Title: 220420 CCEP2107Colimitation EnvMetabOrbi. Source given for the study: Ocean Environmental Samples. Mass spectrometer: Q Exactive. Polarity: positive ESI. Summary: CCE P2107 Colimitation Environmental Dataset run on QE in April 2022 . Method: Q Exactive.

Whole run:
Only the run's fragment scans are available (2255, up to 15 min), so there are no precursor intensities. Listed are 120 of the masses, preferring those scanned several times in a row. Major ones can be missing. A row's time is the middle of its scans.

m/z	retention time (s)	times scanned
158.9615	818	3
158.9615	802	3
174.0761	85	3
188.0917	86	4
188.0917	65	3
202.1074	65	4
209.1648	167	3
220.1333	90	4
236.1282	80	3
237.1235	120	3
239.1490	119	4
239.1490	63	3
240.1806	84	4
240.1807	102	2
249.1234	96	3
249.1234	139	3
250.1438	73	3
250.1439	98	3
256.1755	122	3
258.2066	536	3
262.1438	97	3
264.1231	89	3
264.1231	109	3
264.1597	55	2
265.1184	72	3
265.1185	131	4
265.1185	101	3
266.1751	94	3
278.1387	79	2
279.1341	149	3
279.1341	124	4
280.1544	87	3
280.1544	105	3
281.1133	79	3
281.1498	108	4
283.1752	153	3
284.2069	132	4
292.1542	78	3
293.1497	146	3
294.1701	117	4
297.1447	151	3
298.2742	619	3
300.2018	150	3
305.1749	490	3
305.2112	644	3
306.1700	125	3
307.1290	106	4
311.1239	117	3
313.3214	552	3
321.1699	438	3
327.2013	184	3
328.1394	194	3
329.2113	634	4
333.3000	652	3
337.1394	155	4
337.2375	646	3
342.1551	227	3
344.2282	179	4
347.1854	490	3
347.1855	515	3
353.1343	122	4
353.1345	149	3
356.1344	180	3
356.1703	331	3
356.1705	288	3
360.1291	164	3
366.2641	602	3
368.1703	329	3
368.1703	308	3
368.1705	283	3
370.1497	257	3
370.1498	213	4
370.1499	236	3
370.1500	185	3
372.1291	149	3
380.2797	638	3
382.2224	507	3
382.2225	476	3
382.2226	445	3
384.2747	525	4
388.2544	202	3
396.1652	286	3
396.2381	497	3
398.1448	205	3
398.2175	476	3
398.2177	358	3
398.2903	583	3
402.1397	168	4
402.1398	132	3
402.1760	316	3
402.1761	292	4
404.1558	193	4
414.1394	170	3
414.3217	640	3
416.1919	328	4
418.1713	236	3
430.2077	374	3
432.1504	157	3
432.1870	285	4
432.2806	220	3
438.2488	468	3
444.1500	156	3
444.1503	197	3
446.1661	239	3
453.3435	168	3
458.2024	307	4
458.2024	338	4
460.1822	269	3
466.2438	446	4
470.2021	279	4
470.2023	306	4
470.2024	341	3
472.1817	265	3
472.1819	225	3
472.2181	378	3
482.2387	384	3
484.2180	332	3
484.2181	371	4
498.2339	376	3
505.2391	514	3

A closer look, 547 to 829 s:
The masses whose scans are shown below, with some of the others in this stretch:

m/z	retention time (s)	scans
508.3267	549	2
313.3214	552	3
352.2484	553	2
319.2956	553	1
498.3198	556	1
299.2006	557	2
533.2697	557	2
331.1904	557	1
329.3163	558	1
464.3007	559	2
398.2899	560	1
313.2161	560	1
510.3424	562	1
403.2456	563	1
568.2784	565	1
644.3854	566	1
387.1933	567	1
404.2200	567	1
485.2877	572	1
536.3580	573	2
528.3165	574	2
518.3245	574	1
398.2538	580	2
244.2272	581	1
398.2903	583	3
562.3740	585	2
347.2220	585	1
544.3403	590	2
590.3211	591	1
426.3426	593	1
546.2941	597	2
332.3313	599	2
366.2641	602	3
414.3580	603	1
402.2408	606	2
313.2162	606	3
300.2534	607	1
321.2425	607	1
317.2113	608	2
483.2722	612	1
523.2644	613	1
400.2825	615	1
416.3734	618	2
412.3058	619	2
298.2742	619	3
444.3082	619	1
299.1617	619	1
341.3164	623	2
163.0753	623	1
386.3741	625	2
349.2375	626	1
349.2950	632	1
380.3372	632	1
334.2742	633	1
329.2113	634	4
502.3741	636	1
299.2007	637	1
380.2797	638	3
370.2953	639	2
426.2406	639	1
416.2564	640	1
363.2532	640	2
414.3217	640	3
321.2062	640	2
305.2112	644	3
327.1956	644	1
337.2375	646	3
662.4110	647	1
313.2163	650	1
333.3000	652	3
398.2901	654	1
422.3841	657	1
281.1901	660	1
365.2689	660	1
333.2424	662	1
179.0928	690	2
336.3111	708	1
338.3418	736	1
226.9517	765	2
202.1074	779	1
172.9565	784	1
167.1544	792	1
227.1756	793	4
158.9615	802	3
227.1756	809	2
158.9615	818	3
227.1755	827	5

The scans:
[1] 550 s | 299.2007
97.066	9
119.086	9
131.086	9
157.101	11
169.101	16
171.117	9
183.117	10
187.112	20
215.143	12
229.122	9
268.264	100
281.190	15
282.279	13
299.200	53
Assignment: The ion is C20H27O2+.

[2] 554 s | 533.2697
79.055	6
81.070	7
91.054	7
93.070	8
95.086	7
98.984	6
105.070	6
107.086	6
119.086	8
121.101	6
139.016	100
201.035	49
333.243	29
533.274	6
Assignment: Small ions: 121.101 C9H13+, 119.086 C9H11+, 107.086 C8H11+, 105.070 C8H9+, 95.086 C7H11+, 93.070 C7H9+, 91.054 C7H7+, 81.070 C6H9+, 79.055 C6H7+. Formula candidates: C26H46O7PS+, score 0.10.

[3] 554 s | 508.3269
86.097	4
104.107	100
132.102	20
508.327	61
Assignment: [M+H]+ of C28H45NO7; probably CCC=CCC=CCC=CCC=CCC=CCC(=O)OCC(O)COC(OCC[N+](C)(C)C)C(=O)[O-] or a near isomer. Estimated probability 0.71.
Peaks:
- 508.327: C28H46NO7+ (precursor)
- 132.102: C6H14NO2+
- 104.107: C5H14NO+
- 86.097: C5H12N+

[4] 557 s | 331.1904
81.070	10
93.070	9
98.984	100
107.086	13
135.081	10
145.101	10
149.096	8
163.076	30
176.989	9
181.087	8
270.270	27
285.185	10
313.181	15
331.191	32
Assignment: The ion is C20H27O4+.

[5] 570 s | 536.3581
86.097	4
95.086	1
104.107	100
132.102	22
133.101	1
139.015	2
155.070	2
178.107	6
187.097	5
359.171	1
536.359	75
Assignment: [M+H]+ of C30H49NO7; probably LDGCC 20:5, CCC=CCC=CCC=CCC=CCC=CCCCC(=O)OCC(O)COC(OCC[N+](C)(C)C)C(=O)[O-] or a near isomer. A better scan would help confirm this. Estimated probability 0.77.
Candidates for C30H49NO7 [M+H]+, with the chance of each:
- 23% LDGCC 20:5, CCC=CCC=CCC=CCC=CCC=CCCCC(=O)OCC(O)COC(OCC[N+](C)(C)C)C(=O)[O-]
- 77% other
Peaks:
- 536.359: C30H50NO7+ (precursor)
- 187.097: C9H15O4+
- 178.107: C7H16NO4+
- 132.102: C6H14NO2+
- 104.107: C5H14NO+

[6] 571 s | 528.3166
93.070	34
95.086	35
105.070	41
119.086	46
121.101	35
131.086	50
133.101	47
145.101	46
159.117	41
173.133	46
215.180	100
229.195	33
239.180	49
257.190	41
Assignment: Tentative composition C27H46NO9+. Estimated probability 0.60.
Peaks:
- 257.190: C18H25O+
- 239.180: C18H23+
- 229.195: C17H25+
- 215.180: C16H23+
- 173.133: C13H17+
- 159.117: C12H15+
- 145.101: C11H13+
- 133.101: C10H13+
- 131.086: C10H11+
- 121.101: C9H13+
- 119.086: C9H11+
- 105.070: C8H9+
- 95.086: C7H11+
- 93.070: C7H9+

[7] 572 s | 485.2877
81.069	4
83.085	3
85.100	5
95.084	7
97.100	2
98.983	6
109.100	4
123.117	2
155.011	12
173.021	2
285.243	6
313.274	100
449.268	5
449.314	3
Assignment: Tentative: LPG 16:0 (C22H45O9P, [M+H]+). The spectrum gives chain length, not branching or attachment site. Class: lysophosphatidylglycerol.
Peaks:
- 313.274: C19H37O3+
- 173.021: C3H10O6P+
- 155.011: C3H8O5P+

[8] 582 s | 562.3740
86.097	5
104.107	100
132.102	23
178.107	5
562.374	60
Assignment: Tentatively LDGCC 22:6, CCC=CCC=CCC=CCC=CCC=CCC=CCCC(=O)OCC(O)COC(OCC[N+](C)(C)C)C(=O)[O-] or a related isomer (C32H51NO7, [M+H]+). Estimated probability 0.67. Likely class: Glycerolipids.
Peaks:
- 562.374: C32H52NO7+ (precursor)
- 178.107: C7H16NO4+
- 132.102: C6H14NO2+
- 104.107: C5H14NO+
- 86.097: C5H12N+

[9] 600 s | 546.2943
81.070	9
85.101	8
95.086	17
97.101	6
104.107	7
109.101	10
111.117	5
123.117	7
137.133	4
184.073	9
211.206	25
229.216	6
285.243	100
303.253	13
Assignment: Tentatively the lipid SQMG 14:0 (C23H44O11S, [M+NH4]+). Estimated probability 0.67.
Peaks:
- 303.253: C17H35O4+
- 285.243: C17H33O3+
- 229.216: C14H29O2+
- 211.206: C14H27O+
- 123.117: C9H15+
- 111.117: C8H15+
- 109.101: C8H13+
- 97.101: C7H13+
- 95.086: C7H11+
- 85.101: C6H13+
- 81.070: C6H9+

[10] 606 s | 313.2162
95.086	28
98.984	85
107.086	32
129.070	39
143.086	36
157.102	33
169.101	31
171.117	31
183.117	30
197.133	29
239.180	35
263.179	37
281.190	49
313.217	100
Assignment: The ion is C21H29O2+. Estimated probability 1.00.
Peaks:
- 313.217: C21H29O2+ (precursor)
- 281.190: C20H25O+
- 263.179: C20H23+
- 239.180: C18H23+
- 197.133: C15H17+
- 183.117: C14H15+
- 171.117: C13H15+
- 169.101: C13H13+
- 157.102: C12H13+
- 143.086: C11H11+
- 129.070: C10H9+
- 107.086: C8H11+
- 95.086: C7H11+

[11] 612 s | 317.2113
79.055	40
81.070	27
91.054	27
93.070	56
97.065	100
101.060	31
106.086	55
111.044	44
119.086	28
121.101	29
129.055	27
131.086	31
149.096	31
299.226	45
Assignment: Likely formula C20H28O3 ([M+H]+, ion C20H29O3+). Estimated probability 0.72.
Peaks:
- 149.096: C10H13O+
- 131.086: C10H11+
- 129.055: C6H9O3+
- 121.101: C9H13+
- 119.086: C9H11+
- 111.044: C6H7O2+
- 101.060: C5H9O2+
- 97.065: C6H9O+
- 93.070: C7H9+
- 91.054: C7H7+
- 81.070: C6H9+
- 79.055: C6H7+

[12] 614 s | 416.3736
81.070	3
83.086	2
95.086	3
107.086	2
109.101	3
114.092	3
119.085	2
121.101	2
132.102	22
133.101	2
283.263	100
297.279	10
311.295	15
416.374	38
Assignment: Tentative composition C24H50NO4+. Estimated probability 0.80.
Peaks:
- 416.374: C24H50NO4+ (precursor)
- 311.295: C20H39O2+
- 297.279: C19H37O2+
- 283.263: C18H35O2+
- 132.102: C6H14NO2+

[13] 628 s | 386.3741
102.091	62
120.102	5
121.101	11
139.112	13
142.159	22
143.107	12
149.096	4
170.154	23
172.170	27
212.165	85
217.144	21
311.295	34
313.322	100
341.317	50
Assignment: Tentative composition C22H48N3O2+. A better scan would help confirm this. Estimated probability 0.84.
Peaks:
- 341.317: C20H41N2O2+
- 313.322: C19H41N2O+
- 311.295: C20H39O2+
- 212.165: C12H22NO2+
- 172.170: C10H22NO+
- 170.154: C10H20NO+
- 149.096: C10H13O+
- 143.107: C8H15O2+
- 142.159: C9H20N+
- 139.112: C9H15O+
- 121.101: C9H13+
- 120.102: C5H14NO2+
- 102.091: C5H12NO+

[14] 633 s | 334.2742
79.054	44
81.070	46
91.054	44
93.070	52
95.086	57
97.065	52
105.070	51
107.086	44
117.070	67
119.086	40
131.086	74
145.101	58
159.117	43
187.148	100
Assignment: Likely formula C21H32O2 ([M+NH4]+, ion C21H36NO2+). Estimated probability 0.85.
Peaks:
- 187.148: C14H19+
- 159.117: C12H15+
- 145.101: C11H13+
- 131.086: C10H11+
- 119.086: C9H11+
- 117.070: C9H9+
- 107.086: C8H11+
- 105.070: C8H9+
- 97.065: C6H9O+
- 95.086: C7H11+
- 93.070: C7H9+
- 91.054: C7H7+
- 81.070: C6H9+
- 79.054: C6H7+

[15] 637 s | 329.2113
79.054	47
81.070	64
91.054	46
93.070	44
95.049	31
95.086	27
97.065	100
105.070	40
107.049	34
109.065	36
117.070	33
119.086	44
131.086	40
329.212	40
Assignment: The ion is C21H29O3+. Estimated probability 1.00.
Peaks:
- 329.212: C21H29O3+ (precursor)
- 131.086: C10H11+
- 119.086: C9H11+
- 117.070: C9H9+
- 109.065: C7H9O+
- 107.049: C7H7O+
- 105.070: C8H9+
- 97.065: C6H9O+
- 95.086: C7H11+
- 95.049: C6H7O+
- 93.070: C7H9+
- 91.054: C7H7+
- 81.070: C6H9+
- 79.054: C6H7+

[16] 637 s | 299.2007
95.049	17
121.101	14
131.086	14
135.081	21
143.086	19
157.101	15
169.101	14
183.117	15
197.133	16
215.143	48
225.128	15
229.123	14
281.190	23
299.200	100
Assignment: The ion is C20H27O2+. Estimated probability 1.00.
Peaks:
- 299.200: C20H27O2+ (precursor)
- 281.190: C20H25O+
- 229.123: C15H17O2+
- 225.128: C16H17O+
- 215.143: C15H19O+
- 197.133: C15H17+
- 183.117: C14H15+
- 169.101: C13H13+
- 157.101: C12H13+
- 143.086: C11H11+
- 135.081: C9H11O+
- 131.086: C10H11+
- 121.101: C9H13+
- 95.049: C6H7O+

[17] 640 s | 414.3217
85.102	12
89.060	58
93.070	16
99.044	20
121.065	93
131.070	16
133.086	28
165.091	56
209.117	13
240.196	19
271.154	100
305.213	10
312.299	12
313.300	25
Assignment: The ion is C23H44NO5+. Estimated probability 1.00.
Peaks:
- 271.154: C14H23O5+
- 240.196: C14H26NO2+
- 209.117: C12H17O3+
- 165.091: C10H13O2+
- 131.070: C6H11O3+
- 121.065: C8H9O+
- 99.044: C5H7O2+
- 93.070: C7H9+
- 85.102: C6H13+

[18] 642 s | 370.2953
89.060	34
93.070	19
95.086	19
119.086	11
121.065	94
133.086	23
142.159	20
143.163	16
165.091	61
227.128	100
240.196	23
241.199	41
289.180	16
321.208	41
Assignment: The ion is C21H40NO4+. Estimated probability 0.91.
Peaks:
- 240.196: C14H26NO2+
- 227.128: C12H19O4+
- 165.091: C10H13O2+
- 121.065: C8H9O+
- 119.086: C9H11+
- 95.086: C7H11+
- 93.070: C7H9+

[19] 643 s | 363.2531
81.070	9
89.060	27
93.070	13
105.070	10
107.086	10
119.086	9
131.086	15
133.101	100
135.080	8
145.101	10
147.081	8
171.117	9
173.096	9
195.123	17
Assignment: Likely formula C22H34O4 ([M+H]+, ion C22H35O4+). Estimated probability 0.95.
Peaks:
- 173.096: C12H13O+
- 171.117: C13H15+
- 147.081: C10H11O+
- 145.101: C11H13+
- 135.080: C9H11O+
- 133.101: C10H13+
- 131.086: C10H11+
- 119.086: C9H11+
- 107.086: C8H11+
- 105.070: C8H9+
- 93.070: C7H9+
- 81.070: C6H9+

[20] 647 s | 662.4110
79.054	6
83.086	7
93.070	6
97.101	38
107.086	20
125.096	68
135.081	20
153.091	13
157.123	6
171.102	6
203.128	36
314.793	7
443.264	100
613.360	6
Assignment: Likely formula C33H56O12 ([M+NH4]+, ion C33H60NO12+). Estimated probability 0.99.
Candidates for C33H56O12 [M+NH4]+, with the chance of each:
- 17% COC(=O)CCCCCCCC(=O)OCC(COC(=O)CCCCCCCC(=O)OC)OC(=O)CCCCCCCC(=O)OC (in silico)
- 83% other
Peaks:
- 613.360: C32H53O11+
- 443.264: C23H39O8+
- 203.128: C10H19O4+
- 171.102: C9H15O3+
- 157.123: C9H17O2+
- 153.091: C9H13O2+
- 135.081: C9H11O+
- 125.096: C8H13O+
- 107.086: C8H11+
- 97.101: C7H13+
- 93.070: C7H9+
- 83.086: C6H11+
- 79.054: C6H7+

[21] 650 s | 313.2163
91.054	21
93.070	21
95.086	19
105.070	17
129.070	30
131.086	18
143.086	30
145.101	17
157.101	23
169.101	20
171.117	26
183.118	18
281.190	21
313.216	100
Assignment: The ion is C21H29O2+. Estimated probability 1.00.
Peaks:
- 313.216: C21H29O2+ (precursor)
- 281.190: C20H25O+
- 183.118: C14H15+
- 171.117: C13H15+
- 169.101: C13H13+
- 157.101: C12H13+
- 145.101: C11H13+
- 143.086: C11H11+
- 131.086: C10H11+
- 129.070: C10H9+
- 105.070: C8H9+
- 95.086: C7H11+
- 93.070: C7H9+
- 91.054: C7H7+

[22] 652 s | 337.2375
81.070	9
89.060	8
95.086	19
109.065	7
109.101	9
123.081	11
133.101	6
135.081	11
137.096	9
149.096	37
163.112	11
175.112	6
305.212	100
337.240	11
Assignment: The ion is C20H33O4+. Estimated probability 1.00.
Peaks:
- 337.240: C20H33O4+ (precursor)
- 305.212: C19H29O3+
- 175.112: C12H15O+
- 163.112: C11H15O+
- 149.096: C10H13O+
- 137.096: C9H13O+
- 135.081: C9H11O+
- 133.101: C10H13+
- 123.081: C8H11O+
- 109.101: C8H13+
- 109.065: C7H9O+
- 95.086: C7H11+
- 81.070: C6H9+

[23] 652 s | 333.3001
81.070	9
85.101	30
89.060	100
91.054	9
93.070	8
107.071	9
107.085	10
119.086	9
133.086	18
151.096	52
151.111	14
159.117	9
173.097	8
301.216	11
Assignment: Likely formula C19H40O4 ([M+H]+, ion C19H41O4+). Estimated probability 0.95. Likely class: Organooxygen compounds.
Candidates for C19H40O4 [M+H]+, with the chance of each:
- 51% 2-[2-(2-tridecoxyethoxy)ethoxy]ethanol, CCCCCCCCCCCCCOCCOCCOCCO
- 49% other
Peaks:
- 151.111: C10H15O+
- 151.096: C6H15O4+
- 119.086: C9H11+
- 107.085: C8H11+
- 107.071: C4H11O3+
- 93.070: C7H9+
- 91.054: C7H7+
- 85.101: C6H13+
- 81.070: C6H9+

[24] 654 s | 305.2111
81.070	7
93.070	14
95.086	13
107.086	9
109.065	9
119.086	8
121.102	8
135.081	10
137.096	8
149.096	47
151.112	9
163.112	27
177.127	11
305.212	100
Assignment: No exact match. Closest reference: 7-ethenyl-1,4a,7-trimethyl-3,4,6,8,8a,9,10,10a-octahydro-2H-phenanthrene-1-carboxylic acid, C=CC1(C)CC=C2C(CCC3C(C)(C(=O)O)CCCC23C)C1 ([M+H]+ 303.2319), shifted by +1.9793 (+O -CH2). Formula C19H28O3, [M+H]+. The link is tentative.
Peaks:
- 305.212: C19H29O3+ (precursor)
- 163.112: C11H15O+
- 149.096: C10H13O+
- 137.096: C9H13O+
- 135.081: C9H11O+
- 121.102: C9H13+
- 119.086: C9H11+
- 109.065: C7H9O+
- 107.086: C8H11+
- 95.086: C7H11+
- 93.070: C7H9+
- 81.070: C6H9+

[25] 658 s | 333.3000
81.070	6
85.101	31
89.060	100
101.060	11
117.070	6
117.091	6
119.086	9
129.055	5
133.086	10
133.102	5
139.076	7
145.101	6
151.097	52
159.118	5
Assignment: Likely formula C19H40O4 ([M+H]+, ion C19H41O4+). Estimated probability 0.97. Likely class: Organooxygen compounds.
Candidates for C19H40O4 [M+H]+, with the chance of each:
- 51% 2-[2-(2-tridecoxyethoxy)ethoxy]ethanol, CCCCCCCCCCCCCOCCOCCOCCO
- 49% other
Peaks:
- 151.097: C6H15O4+
- 133.102: C10H13+
- 119.086: C9H11+
- 117.091: C6H13O2+
- 101.060: C5H9O2+
- 85.101: C6H13+
- 81.070: C6H9+

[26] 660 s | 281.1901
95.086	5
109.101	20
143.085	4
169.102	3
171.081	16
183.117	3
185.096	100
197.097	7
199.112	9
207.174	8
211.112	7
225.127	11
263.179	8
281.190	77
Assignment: The ion is C20H25O+. Estimated probability 1.00.
Peaks:
- 281.190: C20H25O+ (precursor)
- 263.179: C20H23+
- 225.127: C16H17O+
- 211.112: C15H15O+
- 199.112: C14H15O+
- 197.097: C14H13O+
- 185.096: C13H13O+
- 171.081: C12H11O+
- 143.085: C11H11+
- 109.101: C8H13+
- 95.086: C7H11+

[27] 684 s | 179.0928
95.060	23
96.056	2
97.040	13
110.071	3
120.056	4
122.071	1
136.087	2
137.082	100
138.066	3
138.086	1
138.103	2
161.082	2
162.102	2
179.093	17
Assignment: The ion is C8H11N4O+. Estimated probability 1.00.
Peaks:
- 179.093: C8H11N4O+ (precursor)
- 137.082: C6H9N4+
- 120.056: C6H6N3+
- 97.040: C4H5N2O+
- 95.060: C5H7N2+

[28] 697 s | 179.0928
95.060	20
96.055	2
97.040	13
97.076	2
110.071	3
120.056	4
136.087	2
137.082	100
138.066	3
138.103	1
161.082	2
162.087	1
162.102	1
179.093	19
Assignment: The ion is C8H11N4O+. Estimated probability 1.00.
Peaks:
- 179.093: C8H11N4O+ (precursor)
- 137.082: C6H9N4+
- 120.056: C6H6N3+
- 97.040: C4H5N2O+
- 95.060: C5H7N2+

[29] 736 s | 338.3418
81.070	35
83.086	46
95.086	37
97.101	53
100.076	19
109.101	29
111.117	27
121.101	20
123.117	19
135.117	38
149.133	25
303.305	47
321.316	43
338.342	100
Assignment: Likely formula C22H43NO ([M+H]+, ion C22H44NO+). Estimated probability 0.96. Likely class: Fatty Acyls.
Peaks:
- 338.342: C22H44NO+ (precursor)
- 321.316: C22H41O+
- 303.305: C22H39+
- 149.133: C11H17+
- 135.117: C10H15+
- 123.117: C9H15+
- 121.101: C9H13+
- 111.117: C8H15+
- 109.101: C8H13+
- 100.076: C5H10NO+
- 97.101: C7H13+
- 95.086: C7H11+
- 83.086: C6H11+
- 81.070: C6H9+

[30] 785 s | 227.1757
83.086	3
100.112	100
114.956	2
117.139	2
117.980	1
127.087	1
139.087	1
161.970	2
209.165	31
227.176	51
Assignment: The ion is C12H23N2O2+. Estimated probability 1.00.
Peaks:
- 227.176: C12H23N2O2+ (precursor)
- 209.165: C12H21N2O+
- 100.112: C6H14N+

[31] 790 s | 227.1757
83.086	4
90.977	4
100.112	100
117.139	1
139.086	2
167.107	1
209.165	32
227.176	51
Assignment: The ion is C12H23N2O2+. Estimated probability 1.00.
Peaks:
- 227.176: C12H23N2O2+ (precursor)
- 209.165: C12H21N2O+
- 100.112: C6H14N+
- 83.086: C6H11+

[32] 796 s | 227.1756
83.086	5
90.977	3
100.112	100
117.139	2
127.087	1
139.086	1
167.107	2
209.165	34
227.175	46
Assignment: The ion is C12H23N2O2+. Estimated probability 1.00.
Peaks:
- 227.175: C12H23N2O2+ (precursor)
- 209.165: C12H21N2O+
- 100.112: C6H14N+
- 83.086: C6H11+

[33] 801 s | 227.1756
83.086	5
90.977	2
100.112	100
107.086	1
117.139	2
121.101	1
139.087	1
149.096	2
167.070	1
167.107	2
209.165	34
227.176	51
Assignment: The ion is C12H23N2O2+. Estimated probability 1.00.
Peaks:
- 227.176: C12H23N2O2+ (precursor)
- 209.165: C12H21N2O+
- 100.112: C6H14N+
- 83.086: C6H11+

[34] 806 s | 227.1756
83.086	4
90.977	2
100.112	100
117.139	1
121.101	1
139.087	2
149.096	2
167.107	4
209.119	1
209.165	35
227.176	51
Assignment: The ion is C12H23N2O2+. Estimated probability 1.00.
Peaks:
- 227.176: C12H23N2O2+ (precursor)
- 209.165: C12H21N2O+
- 100.112: C6H14N+

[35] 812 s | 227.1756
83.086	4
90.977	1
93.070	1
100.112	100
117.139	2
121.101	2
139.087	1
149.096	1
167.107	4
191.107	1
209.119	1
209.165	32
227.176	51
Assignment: The ion is C12H23N2O2+. Estimated probability 1.00.
Peaks:
- 227.176: C12H23N2O2+ (precursor)
- 209.165: C12H21N2O+
- 167.107: C10H15O2+
- 100.112: C6H14N+
- 83.086: C6H11+

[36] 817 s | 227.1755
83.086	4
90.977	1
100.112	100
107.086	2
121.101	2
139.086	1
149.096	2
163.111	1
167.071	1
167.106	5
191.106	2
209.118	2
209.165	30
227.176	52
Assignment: The ion is C12H23N2O2+. Estimated probability 1.00.
Peaks:
- 227.176: C12H23N2O2+ (precursor)
- 209.165: C12H21N2O+
- 167.106: C10H15O2+
- 100.112: C6H14N+
- 83.086: C6H11+

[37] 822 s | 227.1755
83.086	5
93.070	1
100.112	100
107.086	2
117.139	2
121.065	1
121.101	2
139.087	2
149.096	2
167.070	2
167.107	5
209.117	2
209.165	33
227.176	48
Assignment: The ion is C12H23N2O2+. Estimated probability 1.00.
Peaks:
- 227.176: C12H23N2O2+ (precursor)
- 209.165: C12H21N2O+
- 167.107: C10H15O2+
- 100.112: C6H14N+
- 83.086: C6H11+

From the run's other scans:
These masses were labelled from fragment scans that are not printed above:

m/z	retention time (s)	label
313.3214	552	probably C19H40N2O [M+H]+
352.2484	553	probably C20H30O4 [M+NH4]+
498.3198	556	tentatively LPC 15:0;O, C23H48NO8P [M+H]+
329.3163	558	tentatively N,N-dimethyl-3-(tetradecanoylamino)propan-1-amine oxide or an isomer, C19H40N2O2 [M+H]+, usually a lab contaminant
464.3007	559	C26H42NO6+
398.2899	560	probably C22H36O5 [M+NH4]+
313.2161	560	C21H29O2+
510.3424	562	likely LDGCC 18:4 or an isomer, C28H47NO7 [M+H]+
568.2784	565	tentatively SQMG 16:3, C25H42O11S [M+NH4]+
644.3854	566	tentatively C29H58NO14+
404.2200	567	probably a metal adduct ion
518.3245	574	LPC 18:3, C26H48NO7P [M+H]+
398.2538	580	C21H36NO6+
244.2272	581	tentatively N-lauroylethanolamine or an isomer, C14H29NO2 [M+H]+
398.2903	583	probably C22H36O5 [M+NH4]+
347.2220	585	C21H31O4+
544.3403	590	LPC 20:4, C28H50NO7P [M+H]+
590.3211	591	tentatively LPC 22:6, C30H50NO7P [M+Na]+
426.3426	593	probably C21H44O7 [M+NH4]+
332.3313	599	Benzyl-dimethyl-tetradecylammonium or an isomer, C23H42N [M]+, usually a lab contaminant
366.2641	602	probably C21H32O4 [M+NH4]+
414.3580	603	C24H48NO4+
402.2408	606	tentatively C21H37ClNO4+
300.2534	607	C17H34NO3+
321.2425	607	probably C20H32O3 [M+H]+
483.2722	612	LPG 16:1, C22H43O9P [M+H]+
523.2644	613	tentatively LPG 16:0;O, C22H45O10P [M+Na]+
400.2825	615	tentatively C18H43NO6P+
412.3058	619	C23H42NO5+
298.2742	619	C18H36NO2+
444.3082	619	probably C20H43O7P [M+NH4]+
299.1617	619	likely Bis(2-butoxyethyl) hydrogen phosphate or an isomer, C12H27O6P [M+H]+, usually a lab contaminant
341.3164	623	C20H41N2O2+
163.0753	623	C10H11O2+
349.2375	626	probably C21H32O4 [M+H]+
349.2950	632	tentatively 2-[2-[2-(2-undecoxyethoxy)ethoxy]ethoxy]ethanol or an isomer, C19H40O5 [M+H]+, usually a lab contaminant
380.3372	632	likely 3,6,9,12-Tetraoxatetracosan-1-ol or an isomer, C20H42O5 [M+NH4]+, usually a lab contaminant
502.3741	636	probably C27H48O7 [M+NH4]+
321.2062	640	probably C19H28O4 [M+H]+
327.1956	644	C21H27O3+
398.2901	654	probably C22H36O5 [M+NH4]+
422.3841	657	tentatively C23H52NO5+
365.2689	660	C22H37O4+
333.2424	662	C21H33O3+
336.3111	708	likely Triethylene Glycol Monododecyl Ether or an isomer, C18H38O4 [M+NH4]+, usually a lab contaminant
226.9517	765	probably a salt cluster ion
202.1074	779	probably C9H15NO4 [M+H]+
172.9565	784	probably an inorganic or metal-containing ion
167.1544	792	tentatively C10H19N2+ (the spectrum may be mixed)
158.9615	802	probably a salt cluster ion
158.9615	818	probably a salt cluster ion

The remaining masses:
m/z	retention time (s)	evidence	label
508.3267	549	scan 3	likely CCC=CCC=CCC=CCC=CCC=CCC(=O)OCC(O)COC(OCC[N+](C)(C)C)C(=O)[O-] or an isomer, C28H45NO7 [M+H]+
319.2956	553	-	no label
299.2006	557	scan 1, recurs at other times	probably C20H27O2+ (perhaps background, or a peak's tail)
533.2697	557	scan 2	no label
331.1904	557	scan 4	probably C20H27O4+
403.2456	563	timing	probably [M+Na]+ of the molecule that gives 398.2899 (C22H36O5)
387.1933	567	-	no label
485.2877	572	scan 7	tentatively LPG 16:0 or an isomer, C22H45O9P [M+H]+
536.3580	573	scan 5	likely LDGCC 20:5 or an isomer, C30H49NO7 [M+H]+
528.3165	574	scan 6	tentatively C27H46NO9+
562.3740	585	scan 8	tentatively LDGCC 22:6 or an isomer, C32H51NO7 [M+H]+
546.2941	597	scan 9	tentatively SQMG 14:0, C23H44O11S [M+NH4]+
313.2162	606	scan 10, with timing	probably [M+H-2H2O]+ of the molecule that gives 366.2641 (C21H32O4)
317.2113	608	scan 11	probably C20H28O3 [M+H]+
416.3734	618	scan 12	tentatively C24H50NO4+
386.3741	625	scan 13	tentatively C22H48N3O2+
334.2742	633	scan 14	probably C21H32O2 [M+NH4]+
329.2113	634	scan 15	C21H29O3+
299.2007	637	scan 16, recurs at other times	C20H27O2+ (perhaps background, or a peak's tail)
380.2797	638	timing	probably [M+NH4]+ of the molecule that gives 363.2532 (C22H34O4)
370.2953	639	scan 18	C21H40NO4+
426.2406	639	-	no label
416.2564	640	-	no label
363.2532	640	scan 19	probably C22H34O4 [M+H]+
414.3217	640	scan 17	C23H44NO5+
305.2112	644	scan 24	probably C19H28O3 [M+H]+
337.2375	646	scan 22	C20H33O4+
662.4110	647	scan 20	probably C33H56O12 [M+NH4]+
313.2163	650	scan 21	C21H29O2+
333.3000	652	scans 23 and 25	probably C19H40O4 [M+H]+
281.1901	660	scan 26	C20H25O+
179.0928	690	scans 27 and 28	C8H11N4O+
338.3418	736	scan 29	probably C22H43NO [M+H]+
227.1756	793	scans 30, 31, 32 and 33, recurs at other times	C12H23N2O2+ (perhaps background, or a peak's tail)
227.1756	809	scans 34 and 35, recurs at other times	C12H23N2O2+ (perhaps background, or a peak's tail)
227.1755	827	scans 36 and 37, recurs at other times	C12H23N2O2+ (perhaps background, or a peak's tail)

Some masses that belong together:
- At 560 s, 2 masses probably come from one molecule, C22H36O5: 398.2899 [M+NH4]+ and 403.2456 [M+Na]+.
- At 602 s, 2 masses probably come from one molecule, C21H32O4: 366.2641 [M+NH4]+ and 313.2162 [M+H-2H2O]+.
- At 640 s, 2 masses probably come from one molecule, C22H34O4: 363.2532 [M+H]+ and 380.2797 [M+NH4]+.